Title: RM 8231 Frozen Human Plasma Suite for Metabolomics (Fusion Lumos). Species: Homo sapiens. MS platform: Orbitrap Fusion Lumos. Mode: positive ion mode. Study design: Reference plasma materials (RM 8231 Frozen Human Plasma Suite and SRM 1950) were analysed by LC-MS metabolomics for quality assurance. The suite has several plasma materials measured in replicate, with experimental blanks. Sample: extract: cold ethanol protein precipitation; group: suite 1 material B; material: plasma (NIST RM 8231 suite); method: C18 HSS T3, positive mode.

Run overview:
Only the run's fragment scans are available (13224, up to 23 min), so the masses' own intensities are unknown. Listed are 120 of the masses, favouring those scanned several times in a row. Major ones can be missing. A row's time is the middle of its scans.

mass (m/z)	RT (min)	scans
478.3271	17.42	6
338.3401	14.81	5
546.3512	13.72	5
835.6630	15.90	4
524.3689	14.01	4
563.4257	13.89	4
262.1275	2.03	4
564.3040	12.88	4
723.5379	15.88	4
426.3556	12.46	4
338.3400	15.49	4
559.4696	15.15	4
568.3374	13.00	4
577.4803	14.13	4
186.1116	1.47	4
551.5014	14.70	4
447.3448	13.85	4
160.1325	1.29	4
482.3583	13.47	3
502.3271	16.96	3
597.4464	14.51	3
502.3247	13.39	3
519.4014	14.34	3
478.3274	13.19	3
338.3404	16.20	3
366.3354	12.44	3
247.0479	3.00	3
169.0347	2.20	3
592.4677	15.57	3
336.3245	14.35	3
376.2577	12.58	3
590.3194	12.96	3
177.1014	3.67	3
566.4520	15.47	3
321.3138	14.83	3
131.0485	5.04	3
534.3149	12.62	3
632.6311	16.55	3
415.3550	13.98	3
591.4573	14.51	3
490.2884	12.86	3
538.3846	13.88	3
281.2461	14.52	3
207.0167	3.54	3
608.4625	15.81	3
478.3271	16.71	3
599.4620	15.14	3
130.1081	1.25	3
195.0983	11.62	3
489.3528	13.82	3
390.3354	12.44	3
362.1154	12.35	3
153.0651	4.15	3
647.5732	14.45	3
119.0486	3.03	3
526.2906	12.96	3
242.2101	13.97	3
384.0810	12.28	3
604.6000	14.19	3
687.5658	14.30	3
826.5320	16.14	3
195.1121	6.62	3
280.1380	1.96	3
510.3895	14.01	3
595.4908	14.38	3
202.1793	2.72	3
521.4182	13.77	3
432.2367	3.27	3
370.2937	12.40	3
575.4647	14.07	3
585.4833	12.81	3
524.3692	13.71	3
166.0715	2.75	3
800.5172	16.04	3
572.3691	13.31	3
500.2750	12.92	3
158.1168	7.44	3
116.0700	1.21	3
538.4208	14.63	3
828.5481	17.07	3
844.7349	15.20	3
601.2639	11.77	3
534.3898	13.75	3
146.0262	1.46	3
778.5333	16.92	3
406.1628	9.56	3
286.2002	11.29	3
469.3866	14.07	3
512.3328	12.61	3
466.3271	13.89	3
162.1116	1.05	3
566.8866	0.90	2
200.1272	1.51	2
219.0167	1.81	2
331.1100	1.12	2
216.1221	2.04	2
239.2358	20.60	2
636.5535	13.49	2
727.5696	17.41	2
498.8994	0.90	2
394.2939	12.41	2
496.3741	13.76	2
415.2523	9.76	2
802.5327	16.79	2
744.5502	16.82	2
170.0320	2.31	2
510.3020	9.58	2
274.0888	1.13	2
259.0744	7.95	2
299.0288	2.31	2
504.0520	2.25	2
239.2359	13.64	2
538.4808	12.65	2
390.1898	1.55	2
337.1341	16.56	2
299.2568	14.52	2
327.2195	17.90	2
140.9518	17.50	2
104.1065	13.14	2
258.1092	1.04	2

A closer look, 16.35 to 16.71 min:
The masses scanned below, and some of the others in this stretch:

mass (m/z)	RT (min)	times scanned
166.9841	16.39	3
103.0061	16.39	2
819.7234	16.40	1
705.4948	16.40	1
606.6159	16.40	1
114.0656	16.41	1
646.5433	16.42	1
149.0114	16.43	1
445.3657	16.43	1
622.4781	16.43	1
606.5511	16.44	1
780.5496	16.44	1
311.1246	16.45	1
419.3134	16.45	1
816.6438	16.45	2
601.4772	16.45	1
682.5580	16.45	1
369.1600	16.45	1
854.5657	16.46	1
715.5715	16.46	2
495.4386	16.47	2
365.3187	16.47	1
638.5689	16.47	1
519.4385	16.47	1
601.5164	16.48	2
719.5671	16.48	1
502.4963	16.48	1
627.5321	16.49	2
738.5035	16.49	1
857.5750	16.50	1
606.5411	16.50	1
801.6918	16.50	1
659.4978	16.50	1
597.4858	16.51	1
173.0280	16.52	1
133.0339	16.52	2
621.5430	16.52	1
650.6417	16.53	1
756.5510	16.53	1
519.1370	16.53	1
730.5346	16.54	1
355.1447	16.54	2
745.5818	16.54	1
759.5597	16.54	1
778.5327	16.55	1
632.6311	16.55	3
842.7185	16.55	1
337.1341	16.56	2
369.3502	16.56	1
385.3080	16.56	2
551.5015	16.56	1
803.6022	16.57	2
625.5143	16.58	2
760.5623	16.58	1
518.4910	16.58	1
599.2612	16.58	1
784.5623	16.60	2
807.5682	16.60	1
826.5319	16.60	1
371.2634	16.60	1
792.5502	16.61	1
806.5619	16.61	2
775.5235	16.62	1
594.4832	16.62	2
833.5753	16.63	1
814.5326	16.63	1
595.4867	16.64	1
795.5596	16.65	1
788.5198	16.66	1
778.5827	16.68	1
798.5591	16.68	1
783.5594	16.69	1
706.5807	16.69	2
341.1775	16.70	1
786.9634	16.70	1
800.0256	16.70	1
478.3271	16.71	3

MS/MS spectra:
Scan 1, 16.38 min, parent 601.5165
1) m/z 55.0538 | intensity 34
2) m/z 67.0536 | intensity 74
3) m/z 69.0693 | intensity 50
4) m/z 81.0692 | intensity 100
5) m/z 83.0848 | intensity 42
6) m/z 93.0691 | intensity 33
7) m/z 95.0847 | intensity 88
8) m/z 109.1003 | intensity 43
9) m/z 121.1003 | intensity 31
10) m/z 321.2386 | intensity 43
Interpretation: Likely formula C39H70O5 ([M+H-H2O]+, ion C39H69O4+). Confidence 0.90. Likely class: Glycerolipids.
Assigned peaks:
- 121.1003 C9H13+
- 109.1003 C8H13+
- 95.0847 C7H11+
- 93.0691 C7H9+
- 83.0848 C6H11+
- 81.0692 C6H9+
- 69.0693 C5H9+
- 67.0536 C5H7+
- 55.0538 C4H7+

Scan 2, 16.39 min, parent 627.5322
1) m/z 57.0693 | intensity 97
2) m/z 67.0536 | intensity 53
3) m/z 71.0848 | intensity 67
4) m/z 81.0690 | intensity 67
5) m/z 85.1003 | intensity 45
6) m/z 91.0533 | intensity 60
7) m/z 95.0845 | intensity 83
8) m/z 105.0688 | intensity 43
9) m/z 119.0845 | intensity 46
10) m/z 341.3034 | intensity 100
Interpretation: Ion formula probably C41H71O4+. Confidence 0.51.
Assigned peaks:
- 341.3034 C21H41O3+
- 119.0845 C9H11+
- 105.0688 C8H9+
- 95.0845 C7H11+
- 91.0533 C7H7+
- 85.1003 C6H13+
- 81.0690 C6H9+
- 71.0848 C5H11+
- 67.0536 C5H7+
- 57.0693 C4H9+

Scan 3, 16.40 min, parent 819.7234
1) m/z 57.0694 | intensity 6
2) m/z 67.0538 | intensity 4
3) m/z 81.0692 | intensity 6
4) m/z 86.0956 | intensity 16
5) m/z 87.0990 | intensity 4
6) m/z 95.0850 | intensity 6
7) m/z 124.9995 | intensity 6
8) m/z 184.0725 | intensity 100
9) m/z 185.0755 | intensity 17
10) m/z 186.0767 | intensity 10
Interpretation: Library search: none. No confident formula. By mass alone: 95.0850 C7H11+, 86.0956 C5H12N+, 81.0692 C6H9+, 57.0694 C4H9+.

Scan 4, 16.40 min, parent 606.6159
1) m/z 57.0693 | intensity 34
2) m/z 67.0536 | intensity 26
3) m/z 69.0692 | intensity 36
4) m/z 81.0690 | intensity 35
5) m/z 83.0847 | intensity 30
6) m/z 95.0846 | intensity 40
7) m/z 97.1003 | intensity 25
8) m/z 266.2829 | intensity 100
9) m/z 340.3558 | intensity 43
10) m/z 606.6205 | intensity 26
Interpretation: Ion formula C40H80NO2+; adduct and structure open. Confidence 0.94.
Assigned peaks:
- 606.6205 C40H80NO2+ (precursor)
- 340.3558 C22H46NO+
- 266.2829 C18H36N+
- 97.1003 C7H13+
- 95.0846 C7H11+
- 83.0847 C6H11+
- 81.0690 C6H9+
- 69.0692 C5H9+
- 67.0536 C5H7+
- 57.0693 C4H9+

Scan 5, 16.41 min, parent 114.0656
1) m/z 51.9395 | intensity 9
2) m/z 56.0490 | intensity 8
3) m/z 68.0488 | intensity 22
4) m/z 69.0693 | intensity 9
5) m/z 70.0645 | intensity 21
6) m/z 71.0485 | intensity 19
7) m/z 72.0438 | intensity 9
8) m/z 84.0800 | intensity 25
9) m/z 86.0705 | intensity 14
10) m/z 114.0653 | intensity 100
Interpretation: Likely formula C4H7N3O ([M+H]+, ion C4H8N3O+).

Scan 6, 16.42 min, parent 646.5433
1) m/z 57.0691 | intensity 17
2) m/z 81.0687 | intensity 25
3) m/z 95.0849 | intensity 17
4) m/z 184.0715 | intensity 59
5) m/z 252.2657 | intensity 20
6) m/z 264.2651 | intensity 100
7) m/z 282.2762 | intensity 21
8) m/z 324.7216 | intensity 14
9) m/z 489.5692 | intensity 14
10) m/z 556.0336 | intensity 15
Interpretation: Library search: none. No confident formula. By mass alone: 95.0849 C7H11+, 81.0687 C6H9+, 57.0691 C4H9+.

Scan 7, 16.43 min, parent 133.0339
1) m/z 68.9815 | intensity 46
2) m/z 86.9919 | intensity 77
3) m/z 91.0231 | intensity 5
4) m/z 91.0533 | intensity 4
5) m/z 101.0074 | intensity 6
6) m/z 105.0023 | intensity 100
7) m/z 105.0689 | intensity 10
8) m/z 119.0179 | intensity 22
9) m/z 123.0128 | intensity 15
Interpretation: Likely magnesium adduct ion: MgC3H9O4+. Confidence 0.97.

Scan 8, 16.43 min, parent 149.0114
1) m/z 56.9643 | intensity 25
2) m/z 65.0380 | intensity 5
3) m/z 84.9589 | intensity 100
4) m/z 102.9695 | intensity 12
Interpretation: Likely calcium adduct ion: CaC3H9O4+. Confidence 0.96.

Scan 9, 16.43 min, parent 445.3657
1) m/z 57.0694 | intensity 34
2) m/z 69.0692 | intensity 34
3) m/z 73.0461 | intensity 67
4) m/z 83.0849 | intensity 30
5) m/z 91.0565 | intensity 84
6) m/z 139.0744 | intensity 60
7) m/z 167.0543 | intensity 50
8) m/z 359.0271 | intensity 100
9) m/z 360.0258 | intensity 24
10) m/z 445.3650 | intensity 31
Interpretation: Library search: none. No confident formula. By mass alone: 139.0744 C8H11O2+, 83.0849 C6H11+, 69.0692 C5H9+, 57.0694 C4H9+.

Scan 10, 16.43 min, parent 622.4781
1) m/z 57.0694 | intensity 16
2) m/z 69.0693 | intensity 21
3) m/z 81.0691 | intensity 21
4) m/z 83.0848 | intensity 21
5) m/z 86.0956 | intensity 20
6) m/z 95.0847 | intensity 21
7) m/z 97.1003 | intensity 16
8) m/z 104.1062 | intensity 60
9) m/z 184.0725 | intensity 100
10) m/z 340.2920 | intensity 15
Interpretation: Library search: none. Tentative formulas, best first: C33H69NO7P+ 0.42. By mass alone: 104.1062 C5H14NO+, 97.1003 C7H13+, 95.0847 C7H11+, 86.0956 C5H12N+, 83.0848 C6H11+, 81.0691 C6H9+, 69.0693 C5H9+, 57.0694 C4H9+.

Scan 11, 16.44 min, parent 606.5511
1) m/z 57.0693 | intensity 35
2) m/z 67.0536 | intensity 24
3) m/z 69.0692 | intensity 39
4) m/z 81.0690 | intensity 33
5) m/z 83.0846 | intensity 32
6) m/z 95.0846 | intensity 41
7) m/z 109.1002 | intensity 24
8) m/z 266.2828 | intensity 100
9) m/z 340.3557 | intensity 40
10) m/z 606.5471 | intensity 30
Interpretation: Ion formula probably C39H73O4+. The selected precursor is its M+1 isotope peak. Confidence 0.68.

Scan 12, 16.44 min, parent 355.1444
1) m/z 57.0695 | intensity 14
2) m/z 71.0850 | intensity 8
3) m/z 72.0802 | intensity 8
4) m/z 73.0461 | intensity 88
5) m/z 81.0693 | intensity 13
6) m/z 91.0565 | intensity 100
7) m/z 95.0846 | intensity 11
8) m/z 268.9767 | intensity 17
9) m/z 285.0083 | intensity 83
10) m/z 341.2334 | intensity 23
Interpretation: Reads as siloxane background ion. Confidence 0.95.

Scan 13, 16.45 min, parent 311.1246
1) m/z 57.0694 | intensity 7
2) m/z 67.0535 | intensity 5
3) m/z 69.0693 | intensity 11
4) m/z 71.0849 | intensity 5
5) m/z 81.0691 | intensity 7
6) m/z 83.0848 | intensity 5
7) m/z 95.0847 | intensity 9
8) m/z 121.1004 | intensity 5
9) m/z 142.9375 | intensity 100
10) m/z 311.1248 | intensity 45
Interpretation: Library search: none. No confident formula. By mass alone: 95.0847 C7H11+, 83.0848 C6H11+, 81.0691 C6H9+, 69.0693 C5H9+, 67.0535 C5H7+, 57.0694 C4H9+.

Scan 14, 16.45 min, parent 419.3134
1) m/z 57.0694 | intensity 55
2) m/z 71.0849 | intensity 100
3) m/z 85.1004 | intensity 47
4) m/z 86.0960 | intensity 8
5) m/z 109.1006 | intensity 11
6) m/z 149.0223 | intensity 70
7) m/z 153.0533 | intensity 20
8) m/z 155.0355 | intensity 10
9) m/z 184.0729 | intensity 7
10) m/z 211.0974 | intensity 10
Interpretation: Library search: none. Tentative formulas, best first: C26H43O4+ 0.86. If C26H43O4+: peaks explained: 153.0533 C8H9O3+, 149.0223 C8H5O3+, 109.1006 C8H13+, 85.1004 C6H13+, 71.0849 C5H11+, 57.0694 C4H9+.

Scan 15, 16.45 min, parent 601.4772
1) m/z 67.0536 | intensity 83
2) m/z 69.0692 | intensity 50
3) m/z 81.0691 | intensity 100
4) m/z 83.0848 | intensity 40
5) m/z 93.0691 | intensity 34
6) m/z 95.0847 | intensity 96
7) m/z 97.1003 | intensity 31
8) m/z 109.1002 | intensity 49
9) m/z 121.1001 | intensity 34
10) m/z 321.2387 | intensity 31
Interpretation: Ion formula probably C36H66NaO5+.
Assigned peaks:
- 121.1001 C9H13+
- 109.1002 C8H13+
- 97.1003 C7H13+
- 95.0847 C7H11+
- 93.0691 C7H9+
- 83.0848 C6H11+
- 81.0691 C6H9+
- 69.0692 C5H9+
- 67.0536 C5H7+

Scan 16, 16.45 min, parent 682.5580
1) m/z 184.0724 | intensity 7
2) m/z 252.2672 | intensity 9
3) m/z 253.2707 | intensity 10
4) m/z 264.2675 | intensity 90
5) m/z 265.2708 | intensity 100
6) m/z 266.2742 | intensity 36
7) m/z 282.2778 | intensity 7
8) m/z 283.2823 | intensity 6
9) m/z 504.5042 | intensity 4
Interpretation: Ion formula probably C40H76NO7+. Much of the strong signal is not assigned to this ion.

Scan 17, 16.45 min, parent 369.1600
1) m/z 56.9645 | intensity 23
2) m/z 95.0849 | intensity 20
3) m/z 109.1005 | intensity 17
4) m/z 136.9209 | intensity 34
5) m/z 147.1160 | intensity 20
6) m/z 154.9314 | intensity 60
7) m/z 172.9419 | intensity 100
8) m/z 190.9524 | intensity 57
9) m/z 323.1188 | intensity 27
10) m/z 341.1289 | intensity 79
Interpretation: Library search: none. No confident formula. By mass alone: 147.1160 C11H15+, 109.1005 C8H13+, 95.0849 C7H11+.

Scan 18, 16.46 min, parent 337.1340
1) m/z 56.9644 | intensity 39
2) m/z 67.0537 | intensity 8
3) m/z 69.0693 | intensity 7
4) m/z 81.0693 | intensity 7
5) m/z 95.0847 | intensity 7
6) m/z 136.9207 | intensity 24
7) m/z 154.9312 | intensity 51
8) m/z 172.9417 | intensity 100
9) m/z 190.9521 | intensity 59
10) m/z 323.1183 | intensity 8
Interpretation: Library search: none. No confident formula. By mass alone: 95.0847 C7H11+, 81.0693 C6H9+, 69.0693 C5H9+, 67.0537 C5H7+.

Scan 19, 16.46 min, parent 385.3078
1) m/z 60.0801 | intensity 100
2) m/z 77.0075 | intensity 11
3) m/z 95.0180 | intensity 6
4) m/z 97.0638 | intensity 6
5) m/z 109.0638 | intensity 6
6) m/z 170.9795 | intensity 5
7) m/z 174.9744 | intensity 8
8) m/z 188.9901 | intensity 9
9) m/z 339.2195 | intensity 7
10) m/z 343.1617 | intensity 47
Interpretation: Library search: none. No confident formula. By mass alone: 109.0638 C7H9O+, 97.0638 C6H9O+, 60.0801 C3H10N+.

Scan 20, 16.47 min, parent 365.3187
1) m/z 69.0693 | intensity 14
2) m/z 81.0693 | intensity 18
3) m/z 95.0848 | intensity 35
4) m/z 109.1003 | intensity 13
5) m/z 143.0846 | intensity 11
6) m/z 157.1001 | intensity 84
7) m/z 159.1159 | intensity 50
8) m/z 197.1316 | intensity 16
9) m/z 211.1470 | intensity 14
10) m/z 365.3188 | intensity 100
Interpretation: Ion formula probably C27H41+. Confidence 0.78.
Assigned peaks:
- 365.3188 C27H41+ (precursor)
- 211.1470 C16H19+
- 197.1316 C15H17+
- 159.1159 C12H15+
- 157.1001 C12H13+
- 143.0846 C11H11+
- 109.1003 C8H13+
- 95.0848 C7H11+
- 81.0693 C6H9+
- 69.0693 C5H9+

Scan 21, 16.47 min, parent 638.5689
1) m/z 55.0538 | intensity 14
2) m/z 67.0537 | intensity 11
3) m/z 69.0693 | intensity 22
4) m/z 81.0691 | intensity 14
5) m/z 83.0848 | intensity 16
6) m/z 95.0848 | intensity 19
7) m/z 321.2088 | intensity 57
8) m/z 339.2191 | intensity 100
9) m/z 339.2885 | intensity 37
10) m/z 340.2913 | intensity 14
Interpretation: Ion formula probably C39H76NO5+.

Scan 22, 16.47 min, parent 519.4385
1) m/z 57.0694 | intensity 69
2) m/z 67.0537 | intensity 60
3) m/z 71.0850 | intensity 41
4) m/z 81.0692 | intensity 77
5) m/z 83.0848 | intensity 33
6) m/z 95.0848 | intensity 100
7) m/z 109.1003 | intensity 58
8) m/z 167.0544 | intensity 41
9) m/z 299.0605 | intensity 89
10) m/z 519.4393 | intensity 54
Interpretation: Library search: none. No confident formula. By mass alone: 109.1003 C8H13+, 95.0848 C7H11+, 83.0848 C6H11+, 81.0692 C6H9+, 71.0850 C5H11+, 67.0537 C5H7+, 57.0694 C4H9+.

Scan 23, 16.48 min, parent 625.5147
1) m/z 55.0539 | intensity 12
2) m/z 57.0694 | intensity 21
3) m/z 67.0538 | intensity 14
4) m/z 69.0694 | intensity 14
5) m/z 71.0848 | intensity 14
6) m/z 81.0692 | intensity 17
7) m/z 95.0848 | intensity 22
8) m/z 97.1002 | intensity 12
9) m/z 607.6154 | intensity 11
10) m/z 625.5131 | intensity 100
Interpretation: Likely formula C41H70O5 ([M+H-H2O]+, ion C41H69O4+). Confidence 0.84. Likely class: Glycerolipids. This scan alone may not settle the call.
Assigned peaks:
- 625.5131 C41H69O4+ (precursor)
- 97.1002 C7H13+
- 95.0848 C7H11+
- 81.0692 C6H9+
- 71.0848 C5H11+
- 69.0694 C5H9+
- 67.0538 C5H7+
- 57.0694 C4H9+
- 55.0539 C4H7+

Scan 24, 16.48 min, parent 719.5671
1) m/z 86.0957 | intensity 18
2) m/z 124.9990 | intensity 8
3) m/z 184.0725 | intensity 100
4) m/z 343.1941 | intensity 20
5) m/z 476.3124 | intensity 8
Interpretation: Likely formula C39H79N2O7P ([M+H]+, ion C39H80N2O7P+). Confidence 0.84.
Assigned peaks:
- 184.0725 C5H15NO4P+
- 124.9990 C2H6O4P+
- 86.0957 C5H12N+

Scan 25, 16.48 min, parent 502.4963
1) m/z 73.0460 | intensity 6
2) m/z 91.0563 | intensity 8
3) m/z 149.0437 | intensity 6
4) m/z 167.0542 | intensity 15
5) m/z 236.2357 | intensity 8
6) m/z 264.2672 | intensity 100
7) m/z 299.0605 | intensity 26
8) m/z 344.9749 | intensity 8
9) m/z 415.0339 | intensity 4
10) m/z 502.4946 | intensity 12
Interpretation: Tentatively the lipid Cer 34:1;O2 (C34H67NO3, [M+H-2H2O]+). Confidence 0.53.
Assigned peaks:
- 502.4946 C34H64NO+ (precursor)
- 264.2672 C18H34N+
- 236.2357 C16H30N+

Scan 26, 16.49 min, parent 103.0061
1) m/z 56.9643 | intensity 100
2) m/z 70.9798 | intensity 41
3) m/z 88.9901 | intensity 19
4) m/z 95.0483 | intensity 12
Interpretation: Likely calcium adduct ion: CaC2H7O2+. Confidence 0.87.

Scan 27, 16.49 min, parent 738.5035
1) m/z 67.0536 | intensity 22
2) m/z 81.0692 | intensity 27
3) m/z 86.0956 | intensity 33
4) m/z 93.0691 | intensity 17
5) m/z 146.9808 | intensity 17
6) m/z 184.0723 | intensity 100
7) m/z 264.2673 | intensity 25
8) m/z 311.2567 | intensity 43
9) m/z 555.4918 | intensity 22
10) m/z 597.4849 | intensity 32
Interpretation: Ion formula C41H73NO8P+; adduct and structure open. Confidence 0.99. Likely class: Glycerophospholipids.
Assigned peaks:
- 597.4849 C39H65O4+
- 311.2567 C19H35O3+
- 264.2673 C18H34N+
- 184.0723 C5H15NO4P+
- 93.0691 C7H9+
- 86.0956 C5H12N+
- 81.0692 C6H9+
- 67.0536 C5H7+

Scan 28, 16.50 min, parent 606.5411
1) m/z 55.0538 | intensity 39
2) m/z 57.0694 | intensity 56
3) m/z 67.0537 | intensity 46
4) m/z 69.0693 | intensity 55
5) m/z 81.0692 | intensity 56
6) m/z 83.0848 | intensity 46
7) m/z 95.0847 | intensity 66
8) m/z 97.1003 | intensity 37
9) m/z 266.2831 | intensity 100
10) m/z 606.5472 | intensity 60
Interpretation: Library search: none. Tentative formulas, best first: C38H72NO4+ 0.24. By mass alone: 97.1003 C7H13+, 95.0847 C7H11+, 83.0848 C6H11+, 81.0692 C6H9+, 69.0693 C5H9+, 67.0537 C5H7+, 57.0694 C4H9+, 55.0538 C4H7+.

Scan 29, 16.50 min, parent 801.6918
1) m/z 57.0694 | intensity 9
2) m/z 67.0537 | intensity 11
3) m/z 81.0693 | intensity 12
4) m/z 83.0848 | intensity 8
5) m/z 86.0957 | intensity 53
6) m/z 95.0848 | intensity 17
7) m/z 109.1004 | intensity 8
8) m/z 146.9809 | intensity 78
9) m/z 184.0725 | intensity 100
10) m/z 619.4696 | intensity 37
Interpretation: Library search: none. No confident formula. By mass alone: 109.1004 C8H13+, 95.0848 C7H11+, 86.0957 C5H12N+, 83.0848 C6H11+, 81.0693 C6H9+, 67.0537 C5H7+, 57.0694 C4H9+.

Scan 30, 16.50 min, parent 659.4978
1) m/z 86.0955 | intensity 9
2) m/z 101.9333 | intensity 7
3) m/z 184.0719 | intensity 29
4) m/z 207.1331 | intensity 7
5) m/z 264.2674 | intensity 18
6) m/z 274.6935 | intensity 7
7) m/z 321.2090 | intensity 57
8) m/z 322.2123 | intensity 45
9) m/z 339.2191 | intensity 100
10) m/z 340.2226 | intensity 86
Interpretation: Ion formula probably C39H72KO5+. Another ion of the same compound would help confirm this.

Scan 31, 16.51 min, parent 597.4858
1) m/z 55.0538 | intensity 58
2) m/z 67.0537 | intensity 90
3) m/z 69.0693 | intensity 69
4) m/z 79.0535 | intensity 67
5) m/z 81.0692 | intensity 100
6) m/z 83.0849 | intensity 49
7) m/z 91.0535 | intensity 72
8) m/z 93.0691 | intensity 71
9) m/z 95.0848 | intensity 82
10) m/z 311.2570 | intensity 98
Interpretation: Ion formula probably C39H65O4+.
Assigned peaks:
- 95.0848 C7H11+
- 93.0691 C7H9+
- 91.0535 C7H7+
- 83.0849 C6H11+
- 81.0692 C6H9+
- 79.0535 C6H7+
- 69.0693 C5H9+
- 67.0537 C5H7+
- 55.0538 C4H7+

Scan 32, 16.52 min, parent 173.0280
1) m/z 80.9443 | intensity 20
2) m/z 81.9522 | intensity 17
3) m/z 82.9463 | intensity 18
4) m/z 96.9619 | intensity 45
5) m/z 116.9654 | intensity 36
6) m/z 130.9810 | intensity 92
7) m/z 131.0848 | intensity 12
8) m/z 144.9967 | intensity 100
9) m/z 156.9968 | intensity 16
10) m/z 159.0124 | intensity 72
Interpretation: Reads as inorganic or metal-containing ion. This scan alone may not settle the call. Confidence 0.78.

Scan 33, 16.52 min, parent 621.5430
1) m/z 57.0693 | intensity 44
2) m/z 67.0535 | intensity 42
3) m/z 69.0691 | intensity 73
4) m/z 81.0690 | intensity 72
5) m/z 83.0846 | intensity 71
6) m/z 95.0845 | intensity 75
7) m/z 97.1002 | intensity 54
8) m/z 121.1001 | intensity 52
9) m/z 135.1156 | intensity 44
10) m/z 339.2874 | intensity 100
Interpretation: Ion formula probably C39H73O5+.
Assigned peaks:
- 339.2874 C21H39O3+
- 135.1156 C10H15+
- 121.1001 C9H13+
- 97.1002 C7H13+
- 95.0845 C7H11+
- 83.0846 C6H11+
- 81.0690 C6H9+
- 69.0691 C5H9+
- 67.0535 C5H7+
- 57.0693 C4H9+

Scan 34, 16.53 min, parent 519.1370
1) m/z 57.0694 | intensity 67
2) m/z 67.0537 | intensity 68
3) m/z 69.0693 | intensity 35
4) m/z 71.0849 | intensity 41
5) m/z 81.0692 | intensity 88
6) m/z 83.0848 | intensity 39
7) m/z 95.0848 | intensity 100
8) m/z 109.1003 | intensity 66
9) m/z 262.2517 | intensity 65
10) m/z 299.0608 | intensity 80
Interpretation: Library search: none. No confident formula. By mass alone: 109.1003 C8H13+, 95.0848 C7H11+, 83.0848 C6H11+, 81.0692 C6H9+, 71.0849 C5H11+, 69.0693 C5H9+, 67.0537 C5H7+, 57.0694 C4H9+.

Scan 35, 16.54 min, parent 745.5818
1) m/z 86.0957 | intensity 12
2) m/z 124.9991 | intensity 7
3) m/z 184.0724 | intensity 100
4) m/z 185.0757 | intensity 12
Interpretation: Ion formula probably C41H82N2O7P+. Another ion of the same compound would help confirm this. Confidence 0.72.
Assigned peaks:
- 184.0724 C5H15NO4P+
- 124.9991 C2H6O4P+
- 86.0957 C5H12N+

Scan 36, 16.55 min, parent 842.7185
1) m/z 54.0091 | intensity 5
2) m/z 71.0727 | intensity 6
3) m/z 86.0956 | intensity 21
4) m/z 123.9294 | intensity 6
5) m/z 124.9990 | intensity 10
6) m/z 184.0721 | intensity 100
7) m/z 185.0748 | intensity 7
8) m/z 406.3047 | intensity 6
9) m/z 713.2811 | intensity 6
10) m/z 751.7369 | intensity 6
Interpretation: Probably SM 44:2;O2, C49H97N2O6P, as [M+H]+. The selected precursor is its M+1 isotope peak. Confidence 0.78.

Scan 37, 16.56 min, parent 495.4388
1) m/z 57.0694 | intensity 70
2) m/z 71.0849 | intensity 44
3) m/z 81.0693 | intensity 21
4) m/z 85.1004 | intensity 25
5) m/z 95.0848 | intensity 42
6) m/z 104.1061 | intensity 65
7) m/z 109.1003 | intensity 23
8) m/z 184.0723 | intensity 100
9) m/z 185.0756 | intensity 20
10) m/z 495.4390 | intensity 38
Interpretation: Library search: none. No confident formula. By mass alone: 109.1003 C8H13+, 104.1061 C5H14NO+, 95.0848 C7H11+, 85.1004 C6H13+, 81.0693 C6H9+, 71.0849 C5H11+, 57.0694 C4H9+.

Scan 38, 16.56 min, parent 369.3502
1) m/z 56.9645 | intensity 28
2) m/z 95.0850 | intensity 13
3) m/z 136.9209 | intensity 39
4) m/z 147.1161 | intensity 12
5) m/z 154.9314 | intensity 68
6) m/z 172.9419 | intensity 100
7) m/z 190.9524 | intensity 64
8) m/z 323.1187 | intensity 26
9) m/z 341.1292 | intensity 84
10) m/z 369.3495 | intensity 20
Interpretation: Ion formula C27H45+; adduct and structure open. This scan alone may not settle the call. Much of the strong signal is not assigned to this ion.

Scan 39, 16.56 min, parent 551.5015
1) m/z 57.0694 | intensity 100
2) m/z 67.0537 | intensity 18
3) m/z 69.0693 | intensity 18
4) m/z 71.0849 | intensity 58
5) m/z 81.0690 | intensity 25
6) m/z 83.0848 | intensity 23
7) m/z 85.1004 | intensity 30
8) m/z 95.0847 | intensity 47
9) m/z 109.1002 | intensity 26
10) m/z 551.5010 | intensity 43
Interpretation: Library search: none. No confident formula. By mass alone: 109.1002 C8H13+, 95.0847 C7H11+, 85.1004 C6H13+, 83.0848 C6H11+, 81.0690 C6H9+, 71.0849 C5H11+, 69.0693 C5H9+, 67.0537 C5H7+, 57.0694 C4H9+.

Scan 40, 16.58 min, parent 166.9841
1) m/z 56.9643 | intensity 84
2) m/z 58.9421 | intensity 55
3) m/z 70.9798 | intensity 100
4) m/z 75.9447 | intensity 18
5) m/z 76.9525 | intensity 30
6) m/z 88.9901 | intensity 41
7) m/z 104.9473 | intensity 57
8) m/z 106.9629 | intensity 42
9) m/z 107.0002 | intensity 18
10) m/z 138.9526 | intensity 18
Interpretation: Reads as inorganic or metal-containing ion. Confidence 0.80.

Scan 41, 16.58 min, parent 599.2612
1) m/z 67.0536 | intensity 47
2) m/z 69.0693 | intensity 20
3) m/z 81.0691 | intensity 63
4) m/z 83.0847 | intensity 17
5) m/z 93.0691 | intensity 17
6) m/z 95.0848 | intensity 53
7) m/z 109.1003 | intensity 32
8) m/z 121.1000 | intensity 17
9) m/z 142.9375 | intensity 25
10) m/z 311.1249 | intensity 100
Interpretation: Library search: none. Tentative formulas, best first: C36H39O8+ 0.74. Top candidate: [M+H]+ of C36H38O8. If C36H39O8+: fragments: 311.1249 C19H19O4+, 121.1000 C9H13+, 109.1003 C8H13+, 95.0848 C7H11+, 93.0691 C7H9+, 83.0847 C6H11+, 81.0691 C6H9+, 69.0693 C5H9+, 67.0536 C5H7+.

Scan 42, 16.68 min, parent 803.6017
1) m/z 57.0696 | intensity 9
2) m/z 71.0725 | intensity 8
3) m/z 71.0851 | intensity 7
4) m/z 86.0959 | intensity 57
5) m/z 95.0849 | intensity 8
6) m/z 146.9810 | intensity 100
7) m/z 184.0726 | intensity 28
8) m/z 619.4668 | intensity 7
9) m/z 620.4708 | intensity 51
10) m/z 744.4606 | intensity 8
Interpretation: Tentatively the lipid SM 40:4;O2 (C45H85N2O6P, [M+Na]+). Confidence 0.67.
Assigned peaks:
- 146.9810 C2H5NaO4P+
- 95.0849 C7H11+
- 86.0959 C5H12N+
- 71.0851 C5H11+
- 57.0696 C4H9+

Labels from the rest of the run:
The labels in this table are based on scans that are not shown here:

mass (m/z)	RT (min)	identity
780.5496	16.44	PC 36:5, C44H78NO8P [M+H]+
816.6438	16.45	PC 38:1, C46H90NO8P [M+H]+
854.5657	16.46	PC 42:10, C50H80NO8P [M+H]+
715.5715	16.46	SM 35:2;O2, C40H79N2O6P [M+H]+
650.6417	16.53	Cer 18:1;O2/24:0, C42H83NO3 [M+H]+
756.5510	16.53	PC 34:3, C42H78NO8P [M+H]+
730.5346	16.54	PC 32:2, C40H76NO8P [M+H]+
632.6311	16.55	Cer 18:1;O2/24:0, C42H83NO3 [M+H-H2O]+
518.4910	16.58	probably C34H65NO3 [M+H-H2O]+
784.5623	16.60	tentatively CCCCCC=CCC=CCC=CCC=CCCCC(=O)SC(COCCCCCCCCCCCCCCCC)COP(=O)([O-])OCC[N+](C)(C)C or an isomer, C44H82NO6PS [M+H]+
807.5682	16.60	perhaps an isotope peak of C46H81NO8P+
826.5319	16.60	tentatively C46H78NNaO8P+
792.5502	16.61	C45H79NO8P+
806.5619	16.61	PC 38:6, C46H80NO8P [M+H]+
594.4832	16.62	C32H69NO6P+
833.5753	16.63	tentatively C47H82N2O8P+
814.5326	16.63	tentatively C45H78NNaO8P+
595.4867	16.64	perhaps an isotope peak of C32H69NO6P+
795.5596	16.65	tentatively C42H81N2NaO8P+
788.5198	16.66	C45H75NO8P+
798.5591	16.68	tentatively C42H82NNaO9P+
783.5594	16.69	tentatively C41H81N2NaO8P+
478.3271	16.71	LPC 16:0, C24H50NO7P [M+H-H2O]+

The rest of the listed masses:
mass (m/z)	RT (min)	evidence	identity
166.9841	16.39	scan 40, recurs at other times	probably an inorganic or metal-containing ion (perhaps background, or a peak's tail)
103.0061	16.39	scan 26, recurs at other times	probably a calcium adduct ion (perhaps background, or a peak's tail)
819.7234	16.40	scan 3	unknown
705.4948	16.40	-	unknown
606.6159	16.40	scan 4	C40H80NO2+
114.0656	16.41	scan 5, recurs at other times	probably C4H7N3O [M+H]+ (perhaps background, or a peak's tail)
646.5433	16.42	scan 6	unknown
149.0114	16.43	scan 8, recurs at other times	probably a calcium adduct ion (perhaps background, or a peak's tail)
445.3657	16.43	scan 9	unknown
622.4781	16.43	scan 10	unknown
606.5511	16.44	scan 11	perhaps an isotope peak of C39H73O4+
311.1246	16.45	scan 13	unknown
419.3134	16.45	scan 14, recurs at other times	unknown (perhaps background, or a peak's tail)
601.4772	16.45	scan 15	tentatively C36H66NaO5+
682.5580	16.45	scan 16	tentatively C40H76NO7+ (the spectrum may be mixed)
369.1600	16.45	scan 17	unknown
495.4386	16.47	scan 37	unknown
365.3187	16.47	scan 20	tentatively C27H41+
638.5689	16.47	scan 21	tentatively C39H76NO5+
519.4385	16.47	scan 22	unknown
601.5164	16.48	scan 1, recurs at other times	probably C39H70O5 [M+H-H2O]+ (perhaps background, or a peak's tail)
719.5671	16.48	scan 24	probably C39H79N2O7P [M+H]+
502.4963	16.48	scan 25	tentatively Cer 34:1;O2, C34H67NO3 [M+H-2H2O]+
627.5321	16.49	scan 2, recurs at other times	tentatively C41H71O4+ (perhaps background, or a peak's tail)
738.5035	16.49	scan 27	C41H73NO8P+
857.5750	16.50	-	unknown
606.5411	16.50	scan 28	unknown
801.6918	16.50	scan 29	unknown
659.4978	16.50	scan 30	tentatively C39H72KO5+
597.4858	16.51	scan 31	tentatively C39H65O4+
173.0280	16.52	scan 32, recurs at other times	probably an inorganic or metal-containing ion (perhaps background, or a peak's tail)
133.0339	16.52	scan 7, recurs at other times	probably a magnesium adduct ion (perhaps background, or a peak's tail)
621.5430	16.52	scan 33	tentatively C39H73O5+
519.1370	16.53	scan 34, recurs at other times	unknown (perhaps background, or a peak's tail)
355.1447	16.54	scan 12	probably a siloxane background ion
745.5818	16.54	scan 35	tentatively C41H82N2O7P+
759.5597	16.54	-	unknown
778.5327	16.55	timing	probably [M+Na]+ of the molecule that gives 756.5510 (PC 34:3)
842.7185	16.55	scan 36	perhaps an isotope peak of C49H98N2O6P+
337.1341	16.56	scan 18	unknown
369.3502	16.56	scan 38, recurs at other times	probably C27H45+ (the spectrum may be mixed) (perhaps background, or a peak's tail)
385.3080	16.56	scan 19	unknown
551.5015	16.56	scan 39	unknown
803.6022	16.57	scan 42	tentatively SM 40:4;O2, C45H85N2O6P [M+Na]+
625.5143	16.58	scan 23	probably C41H70O5 [M+H-H2O]+
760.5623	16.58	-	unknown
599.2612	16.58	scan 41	unknown
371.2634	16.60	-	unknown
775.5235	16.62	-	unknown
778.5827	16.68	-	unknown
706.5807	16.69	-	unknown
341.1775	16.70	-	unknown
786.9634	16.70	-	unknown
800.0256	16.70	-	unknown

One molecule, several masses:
- At 16.53 min, 2 masses probably come from one molecule, PC 34:3 (C42H78NO8P): 756.5510 [M+H]+ and 778.5327 [M+Na]+.